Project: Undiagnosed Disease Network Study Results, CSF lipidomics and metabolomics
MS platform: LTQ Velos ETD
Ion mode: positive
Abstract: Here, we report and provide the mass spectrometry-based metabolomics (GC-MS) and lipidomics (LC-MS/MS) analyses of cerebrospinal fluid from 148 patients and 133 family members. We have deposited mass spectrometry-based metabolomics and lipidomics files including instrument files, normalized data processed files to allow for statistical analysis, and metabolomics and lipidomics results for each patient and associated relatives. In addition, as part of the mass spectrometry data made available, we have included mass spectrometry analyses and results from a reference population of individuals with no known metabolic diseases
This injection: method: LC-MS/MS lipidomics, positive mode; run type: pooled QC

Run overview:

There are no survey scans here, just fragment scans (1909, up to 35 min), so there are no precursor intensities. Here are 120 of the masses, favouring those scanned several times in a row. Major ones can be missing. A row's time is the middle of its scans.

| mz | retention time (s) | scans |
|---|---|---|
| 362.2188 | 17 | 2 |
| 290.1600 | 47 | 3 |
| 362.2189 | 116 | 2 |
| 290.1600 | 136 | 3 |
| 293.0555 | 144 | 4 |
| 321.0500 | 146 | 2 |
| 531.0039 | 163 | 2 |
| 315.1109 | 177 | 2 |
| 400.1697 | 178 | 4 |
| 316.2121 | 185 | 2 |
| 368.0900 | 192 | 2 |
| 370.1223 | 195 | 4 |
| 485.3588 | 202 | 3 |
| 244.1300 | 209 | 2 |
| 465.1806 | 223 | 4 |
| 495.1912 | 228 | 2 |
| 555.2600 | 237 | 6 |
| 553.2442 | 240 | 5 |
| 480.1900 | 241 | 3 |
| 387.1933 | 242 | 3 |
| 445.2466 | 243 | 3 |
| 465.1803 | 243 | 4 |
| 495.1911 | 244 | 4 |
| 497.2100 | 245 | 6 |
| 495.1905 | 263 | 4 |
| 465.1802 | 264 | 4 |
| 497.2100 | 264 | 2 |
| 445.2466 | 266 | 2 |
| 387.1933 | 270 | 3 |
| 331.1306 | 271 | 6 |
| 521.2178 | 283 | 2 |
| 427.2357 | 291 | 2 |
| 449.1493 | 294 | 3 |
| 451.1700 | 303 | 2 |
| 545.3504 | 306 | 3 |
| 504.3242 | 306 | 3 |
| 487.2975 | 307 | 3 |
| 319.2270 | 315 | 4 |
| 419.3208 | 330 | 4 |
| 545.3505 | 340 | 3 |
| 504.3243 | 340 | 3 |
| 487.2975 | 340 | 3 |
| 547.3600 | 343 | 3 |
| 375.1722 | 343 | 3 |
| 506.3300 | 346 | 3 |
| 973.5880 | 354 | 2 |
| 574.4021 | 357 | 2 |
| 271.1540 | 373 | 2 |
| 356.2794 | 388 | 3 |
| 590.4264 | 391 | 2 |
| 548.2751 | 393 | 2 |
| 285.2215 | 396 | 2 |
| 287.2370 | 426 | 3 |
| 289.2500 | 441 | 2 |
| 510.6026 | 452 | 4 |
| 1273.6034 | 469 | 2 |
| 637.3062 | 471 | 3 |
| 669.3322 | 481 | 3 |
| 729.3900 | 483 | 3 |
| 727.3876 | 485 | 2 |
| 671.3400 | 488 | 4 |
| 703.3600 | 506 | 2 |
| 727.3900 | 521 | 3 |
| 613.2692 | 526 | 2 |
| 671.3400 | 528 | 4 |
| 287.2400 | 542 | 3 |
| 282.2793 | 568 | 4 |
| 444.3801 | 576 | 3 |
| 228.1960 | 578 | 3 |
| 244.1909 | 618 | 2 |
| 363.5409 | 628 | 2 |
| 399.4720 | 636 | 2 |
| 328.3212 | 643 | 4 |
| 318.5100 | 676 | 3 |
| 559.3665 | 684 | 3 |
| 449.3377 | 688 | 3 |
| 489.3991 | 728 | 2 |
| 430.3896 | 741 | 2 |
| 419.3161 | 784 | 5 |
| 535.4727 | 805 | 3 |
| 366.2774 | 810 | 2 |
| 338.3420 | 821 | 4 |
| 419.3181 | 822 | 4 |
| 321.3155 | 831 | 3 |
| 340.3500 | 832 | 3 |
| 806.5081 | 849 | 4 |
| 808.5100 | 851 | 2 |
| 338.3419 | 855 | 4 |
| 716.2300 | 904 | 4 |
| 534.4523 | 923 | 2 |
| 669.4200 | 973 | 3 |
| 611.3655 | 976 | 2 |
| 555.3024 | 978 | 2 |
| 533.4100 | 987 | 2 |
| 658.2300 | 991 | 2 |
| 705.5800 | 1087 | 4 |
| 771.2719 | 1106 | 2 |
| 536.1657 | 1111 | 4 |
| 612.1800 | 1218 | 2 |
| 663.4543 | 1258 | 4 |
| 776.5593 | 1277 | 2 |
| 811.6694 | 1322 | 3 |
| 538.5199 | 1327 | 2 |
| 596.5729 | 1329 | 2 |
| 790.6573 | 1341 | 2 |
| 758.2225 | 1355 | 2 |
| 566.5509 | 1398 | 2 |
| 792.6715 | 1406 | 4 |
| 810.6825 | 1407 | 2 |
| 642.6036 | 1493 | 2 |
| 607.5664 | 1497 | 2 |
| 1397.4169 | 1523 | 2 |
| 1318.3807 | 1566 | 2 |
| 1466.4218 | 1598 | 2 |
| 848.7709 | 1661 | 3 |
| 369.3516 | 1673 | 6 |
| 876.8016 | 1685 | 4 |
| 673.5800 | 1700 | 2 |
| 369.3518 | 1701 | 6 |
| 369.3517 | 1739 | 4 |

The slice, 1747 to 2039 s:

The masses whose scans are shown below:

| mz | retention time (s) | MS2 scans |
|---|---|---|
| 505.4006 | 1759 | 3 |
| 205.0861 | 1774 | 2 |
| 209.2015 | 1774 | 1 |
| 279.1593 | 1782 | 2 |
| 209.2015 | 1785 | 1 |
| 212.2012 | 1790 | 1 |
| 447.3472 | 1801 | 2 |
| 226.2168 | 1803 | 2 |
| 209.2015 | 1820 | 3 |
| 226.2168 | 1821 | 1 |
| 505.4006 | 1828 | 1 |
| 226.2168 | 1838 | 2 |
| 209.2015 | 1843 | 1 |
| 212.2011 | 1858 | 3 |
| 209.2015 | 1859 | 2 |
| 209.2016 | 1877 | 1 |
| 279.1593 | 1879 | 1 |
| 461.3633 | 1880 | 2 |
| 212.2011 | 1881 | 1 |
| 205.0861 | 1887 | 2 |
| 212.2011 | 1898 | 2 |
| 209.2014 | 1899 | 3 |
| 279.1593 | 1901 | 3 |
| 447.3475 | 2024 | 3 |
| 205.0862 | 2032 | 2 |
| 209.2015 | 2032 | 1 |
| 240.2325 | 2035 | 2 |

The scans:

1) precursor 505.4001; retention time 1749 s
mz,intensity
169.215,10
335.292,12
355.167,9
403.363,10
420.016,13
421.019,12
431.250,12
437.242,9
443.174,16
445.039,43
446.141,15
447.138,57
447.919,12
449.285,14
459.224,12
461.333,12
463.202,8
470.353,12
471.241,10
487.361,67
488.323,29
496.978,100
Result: Tentative composition C30H53N2O4+. A better scan would help confirm this.

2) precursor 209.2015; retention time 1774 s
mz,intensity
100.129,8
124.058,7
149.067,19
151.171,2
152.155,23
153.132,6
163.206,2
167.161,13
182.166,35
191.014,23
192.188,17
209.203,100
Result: Tentative composition C13H25N2+. A better scan would help confirm this.

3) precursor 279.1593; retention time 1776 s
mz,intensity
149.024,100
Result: Likely formula C16H22O4 ([M+H]+, ion C16H23O4+). (p = 0.79). Likely class: Benzene and substituted derivatives.
Peak formulas, by exact mass:
149.024: C8H5O3+ loss of C8H18O
Possible structures for C16H22O4 [M+H]+ (probability):
Dibutyl phthalate, CCCCOC(=O)c1ccccc1C(=O)OCCCC, p=0.30
Diisobutyl phthalate, CC(C)COC(=O)c1ccccc1C(=O)OCC(C)C, p=0.05
Octyl hydrogen phthalate, CCCCCCCCOC(=O)c1ccccc1C(=O)O, p=0.05
something else, p=0.60

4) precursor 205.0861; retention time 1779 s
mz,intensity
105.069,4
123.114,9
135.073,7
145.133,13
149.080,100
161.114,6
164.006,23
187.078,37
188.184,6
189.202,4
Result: Ion formula C12H13O3+; adduct and structure open. A better scan would help confirm this. Some main peaks are unassigned, so the spectrum may be mixed.

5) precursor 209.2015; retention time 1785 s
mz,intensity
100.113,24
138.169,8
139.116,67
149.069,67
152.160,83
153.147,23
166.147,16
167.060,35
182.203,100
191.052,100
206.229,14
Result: Ion formula C13H25N2+; adduct and structure open. A better scan would help confirm this.

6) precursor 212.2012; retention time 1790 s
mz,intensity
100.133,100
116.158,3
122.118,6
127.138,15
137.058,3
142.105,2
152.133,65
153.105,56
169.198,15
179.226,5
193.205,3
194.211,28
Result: Tentative composition C13H26NO+.

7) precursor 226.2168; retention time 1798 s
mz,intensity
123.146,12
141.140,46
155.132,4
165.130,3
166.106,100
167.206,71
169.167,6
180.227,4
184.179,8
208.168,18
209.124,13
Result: Tentative composition C14H28NO+. A better scan would help confirm this.

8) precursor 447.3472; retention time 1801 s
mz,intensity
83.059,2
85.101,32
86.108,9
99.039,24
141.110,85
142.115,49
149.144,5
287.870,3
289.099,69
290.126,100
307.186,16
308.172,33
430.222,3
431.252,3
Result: Tentative composition C28H47O4+. Some main peaks are unassigned, so the spectrum may be mixed.

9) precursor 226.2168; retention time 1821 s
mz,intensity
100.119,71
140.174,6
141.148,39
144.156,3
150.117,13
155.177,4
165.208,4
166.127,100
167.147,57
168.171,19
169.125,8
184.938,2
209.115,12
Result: Tentative composition C14H28NO+. A better scan would help confirm this.

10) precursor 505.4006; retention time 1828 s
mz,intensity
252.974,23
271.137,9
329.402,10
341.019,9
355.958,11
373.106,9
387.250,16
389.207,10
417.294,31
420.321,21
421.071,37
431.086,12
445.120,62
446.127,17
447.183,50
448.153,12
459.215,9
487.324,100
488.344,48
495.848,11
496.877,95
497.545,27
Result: Tentative composition C30H53N2O4+. A better scan would help confirm this.

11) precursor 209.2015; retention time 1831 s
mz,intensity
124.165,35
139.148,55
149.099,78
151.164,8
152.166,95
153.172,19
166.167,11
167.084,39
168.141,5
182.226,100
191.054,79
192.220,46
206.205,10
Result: Reads as siloxane background ion. A better scan would help confirm this. (p = 0.93)

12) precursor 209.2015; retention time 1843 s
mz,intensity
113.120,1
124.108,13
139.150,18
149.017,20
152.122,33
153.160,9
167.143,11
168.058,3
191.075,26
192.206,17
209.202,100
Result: Reads as siloxane background ion. A better scan would help confirm this. (p = 0.93)

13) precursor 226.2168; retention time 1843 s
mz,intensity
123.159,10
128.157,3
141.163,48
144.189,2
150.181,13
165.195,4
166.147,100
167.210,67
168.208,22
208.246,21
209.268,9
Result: Tentative composition C14H28NO+. A better scan would help confirm this.

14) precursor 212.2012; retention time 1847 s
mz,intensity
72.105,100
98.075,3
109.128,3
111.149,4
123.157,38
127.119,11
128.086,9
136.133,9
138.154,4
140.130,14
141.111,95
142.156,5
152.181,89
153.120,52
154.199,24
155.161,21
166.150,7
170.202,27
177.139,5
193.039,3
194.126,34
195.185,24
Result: Tentative composition C13H26NO+. A better scan would help confirm this.

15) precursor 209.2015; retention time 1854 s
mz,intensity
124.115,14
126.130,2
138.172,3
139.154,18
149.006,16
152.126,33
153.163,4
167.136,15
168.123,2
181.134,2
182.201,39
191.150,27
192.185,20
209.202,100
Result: Reads as siloxane background ion. A better scan would help confirm this. (p = 0.88)

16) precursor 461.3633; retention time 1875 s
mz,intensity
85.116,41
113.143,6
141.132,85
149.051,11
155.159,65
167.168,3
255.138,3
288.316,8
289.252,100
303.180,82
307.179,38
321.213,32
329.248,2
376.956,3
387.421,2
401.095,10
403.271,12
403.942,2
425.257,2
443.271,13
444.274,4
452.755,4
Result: Tentative composition C29H49O4+. Some main peaks are unassigned, so the spectrum may be mixed.

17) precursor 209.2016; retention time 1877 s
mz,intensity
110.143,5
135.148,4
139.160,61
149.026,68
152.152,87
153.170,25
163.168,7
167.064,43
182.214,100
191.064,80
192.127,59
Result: Reads as siloxane background ion. A better scan would help confirm this. (p = 0.81)

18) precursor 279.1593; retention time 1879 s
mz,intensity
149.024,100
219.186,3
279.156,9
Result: Likely formula C16H22O4 ([M+H]+, ion C16H23O4+). (p = 0.90). Likely class: Benzene and substituted derivatives.
Peak formulas, by exact mass:
149.024: C8H5O3+ loss of C8H18O
Possible structures for C16H22O4 [M+H]+ (probability):
Dibutyl phthalate, CCCCOC(=O)c1ccccc1C(=O)OCCCC, p=0.35
Diisobutyl phthalate, CC(C)COC(=O)c1ccccc1C(=O)OCC(C)C, p=0.08
Octyl hydrogen phthalate, CCCCCCCCOC(=O)c1ccccc1C(=O)O, p=0.07
something else, p=0.50

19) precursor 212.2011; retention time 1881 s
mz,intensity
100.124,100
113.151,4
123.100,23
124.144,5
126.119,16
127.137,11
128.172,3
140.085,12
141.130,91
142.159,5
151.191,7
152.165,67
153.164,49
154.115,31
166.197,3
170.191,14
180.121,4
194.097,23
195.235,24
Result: Tentative composition C13H26NO+.

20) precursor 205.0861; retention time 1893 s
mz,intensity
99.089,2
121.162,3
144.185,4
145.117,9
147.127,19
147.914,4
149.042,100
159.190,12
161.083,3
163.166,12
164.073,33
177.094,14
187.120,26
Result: Ion formula C12H13O3+; adduct and structure open. A better scan would help confirm this. Some main peaks are unassigned, so the spectrum may be mixed.

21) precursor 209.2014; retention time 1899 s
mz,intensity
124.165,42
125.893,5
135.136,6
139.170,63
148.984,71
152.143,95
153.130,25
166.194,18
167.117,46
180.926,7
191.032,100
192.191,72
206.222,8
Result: Tentative composition C13H25N2+. A better scan would help confirm this.

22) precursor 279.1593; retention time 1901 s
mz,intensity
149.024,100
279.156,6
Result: Likely formula C16H22O4 ([M+H]+, ion C16H23O4+). (p = 0.78). Likely class: Benzene and substituted derivatives.
Peak formulas, by exact mass:
149.024: C8H5O3+ loss of C8H18O
Possible structures for C16H22O4 [M+H]+ (probability):
Dibutyl phthalate, CCCCOC(=O)c1ccccc1C(=O)OCCCC, p=0.30
Diisobutyl phthalate, CC(C)COC(=O)c1ccccc1C(=O)OCC(C)C, p=0.05
Octyl hydrogen phthalate, CCCCCCCCOC(=O)c1ccccc1C(=O)O, p=0.05
something else, p=0.60

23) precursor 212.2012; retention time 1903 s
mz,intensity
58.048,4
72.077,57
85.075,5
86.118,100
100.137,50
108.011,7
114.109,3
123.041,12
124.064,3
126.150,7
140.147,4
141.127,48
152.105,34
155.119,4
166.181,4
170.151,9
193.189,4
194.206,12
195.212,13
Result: Tentative composition C13H26NO+. Some main peaks are unassigned, so the spectrum may be mixed.

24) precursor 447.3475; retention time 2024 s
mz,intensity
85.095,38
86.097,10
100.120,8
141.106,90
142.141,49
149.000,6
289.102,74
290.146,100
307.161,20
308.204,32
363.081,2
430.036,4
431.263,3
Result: Tentative composition C28H47O4+. A better scan would help confirm this. Some main peaks are unassigned, so the spectrum may be mixed.

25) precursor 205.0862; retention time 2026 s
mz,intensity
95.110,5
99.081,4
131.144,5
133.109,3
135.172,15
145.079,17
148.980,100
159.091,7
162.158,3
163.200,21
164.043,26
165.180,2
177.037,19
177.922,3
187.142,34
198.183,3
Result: Tentative composition C12H13O3+. A better scan would help confirm this. Some main peaks are unassigned, so the spectrum may be mixed.

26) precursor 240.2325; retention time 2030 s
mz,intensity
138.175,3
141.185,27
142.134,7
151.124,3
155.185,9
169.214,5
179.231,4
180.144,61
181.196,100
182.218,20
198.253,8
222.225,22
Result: Tentative composition C15H30NO+.

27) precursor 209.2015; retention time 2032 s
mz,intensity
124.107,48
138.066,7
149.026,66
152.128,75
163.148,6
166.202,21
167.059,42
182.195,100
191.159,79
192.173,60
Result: Reads as siloxane background ion. A better scan would help confirm this. (p = 0.93)

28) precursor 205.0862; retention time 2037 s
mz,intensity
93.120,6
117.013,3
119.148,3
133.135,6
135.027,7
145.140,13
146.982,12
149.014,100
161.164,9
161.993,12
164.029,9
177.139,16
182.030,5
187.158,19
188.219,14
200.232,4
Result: Tentative composition C12H13O3+. A better scan would help confirm this. Some main peaks are unassigned, so the spectrum may be mixed.

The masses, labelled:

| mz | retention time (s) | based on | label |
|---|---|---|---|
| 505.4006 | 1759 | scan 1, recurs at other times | tentatively C30H53N2O4+ (perhaps background, or a peak's tail) |
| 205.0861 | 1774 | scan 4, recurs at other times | probably C12H13O3+ (the spectrum may be mixed) (perhaps background, or a peak's tail) |
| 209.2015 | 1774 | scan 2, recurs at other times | tentatively C13H25N2+ (perhaps background, or a peak's tail) |
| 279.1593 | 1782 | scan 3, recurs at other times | probably C16H22O4 [M+H]+ (perhaps background, or a peak's tail) |
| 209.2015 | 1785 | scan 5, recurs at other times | probably C13H25N2+ (perhaps background, or a peak's tail) |
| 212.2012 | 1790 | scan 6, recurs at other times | tentatively C13H26NO+ (perhaps background, or a peak's tail) |
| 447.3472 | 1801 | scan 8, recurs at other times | tentatively C28H47O4+ (the spectrum may be mixed) (perhaps background, or a peak's tail) |
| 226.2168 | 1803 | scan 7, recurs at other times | tentatively C14H28NO+ (perhaps background, or a peak's tail) |
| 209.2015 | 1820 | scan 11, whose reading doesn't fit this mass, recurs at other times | unlabelled (perhaps background, or a peak's tail) |
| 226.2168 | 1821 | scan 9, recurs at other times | tentatively C14H28NO+ (perhaps background, or a peak's tail) |
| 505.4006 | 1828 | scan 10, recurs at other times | tentatively C30H53N2O4+ (perhaps background, or a peak's tail) |
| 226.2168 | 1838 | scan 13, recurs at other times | tentatively C14H28NO+ (perhaps background, or a peak's tail) |
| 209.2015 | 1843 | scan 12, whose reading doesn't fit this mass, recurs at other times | unlabelled (perhaps background, or a peak's tail) |
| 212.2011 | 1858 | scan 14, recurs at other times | tentatively C13H26NO+ (perhaps background, or a peak's tail) |
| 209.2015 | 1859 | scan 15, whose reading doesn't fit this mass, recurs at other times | unlabelled (perhaps background, or a peak's tail) |
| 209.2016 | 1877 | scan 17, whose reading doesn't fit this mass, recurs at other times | unlabelled (perhaps background, or a peak's tail) |
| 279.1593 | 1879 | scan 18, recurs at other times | probably C16H22O4 [M+H]+ (perhaps background, or a peak's tail) |
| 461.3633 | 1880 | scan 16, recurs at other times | tentatively C29H49O4+ (the spectrum may be mixed) (perhaps background, or a peak's tail) |
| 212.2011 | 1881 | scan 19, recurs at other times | tentatively C13H26NO+ (perhaps background, or a peak's tail) |
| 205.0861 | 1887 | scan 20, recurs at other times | probably C12H13O3+ (the spectrum may be mixed) (perhaps background, or a peak's tail) |
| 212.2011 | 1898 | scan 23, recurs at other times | tentatively C13H26NO+ (the spectrum may be mixed) (perhaps background, or a peak's tail) |
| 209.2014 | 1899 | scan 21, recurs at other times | tentatively C13H25N2+ (perhaps background, or a peak's tail) |
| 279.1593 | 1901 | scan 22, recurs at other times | probably C16H22O4 [M+H]+ (perhaps background, or a peak's tail) |
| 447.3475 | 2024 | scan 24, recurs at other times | tentatively C28H47O4+ (the spectrum may be mixed) (perhaps background, or a peak's tail) |
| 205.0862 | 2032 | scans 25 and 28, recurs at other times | tentatively C12H13O3+ (the spectrum may be mixed) (perhaps background, or a peak's tail) |
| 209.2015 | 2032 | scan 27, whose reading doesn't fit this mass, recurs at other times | unlabelled (perhaps background, or a peak's tail) |
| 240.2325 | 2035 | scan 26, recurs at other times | tentatively C15H30NO+ (perhaps background, or a peak's tail) |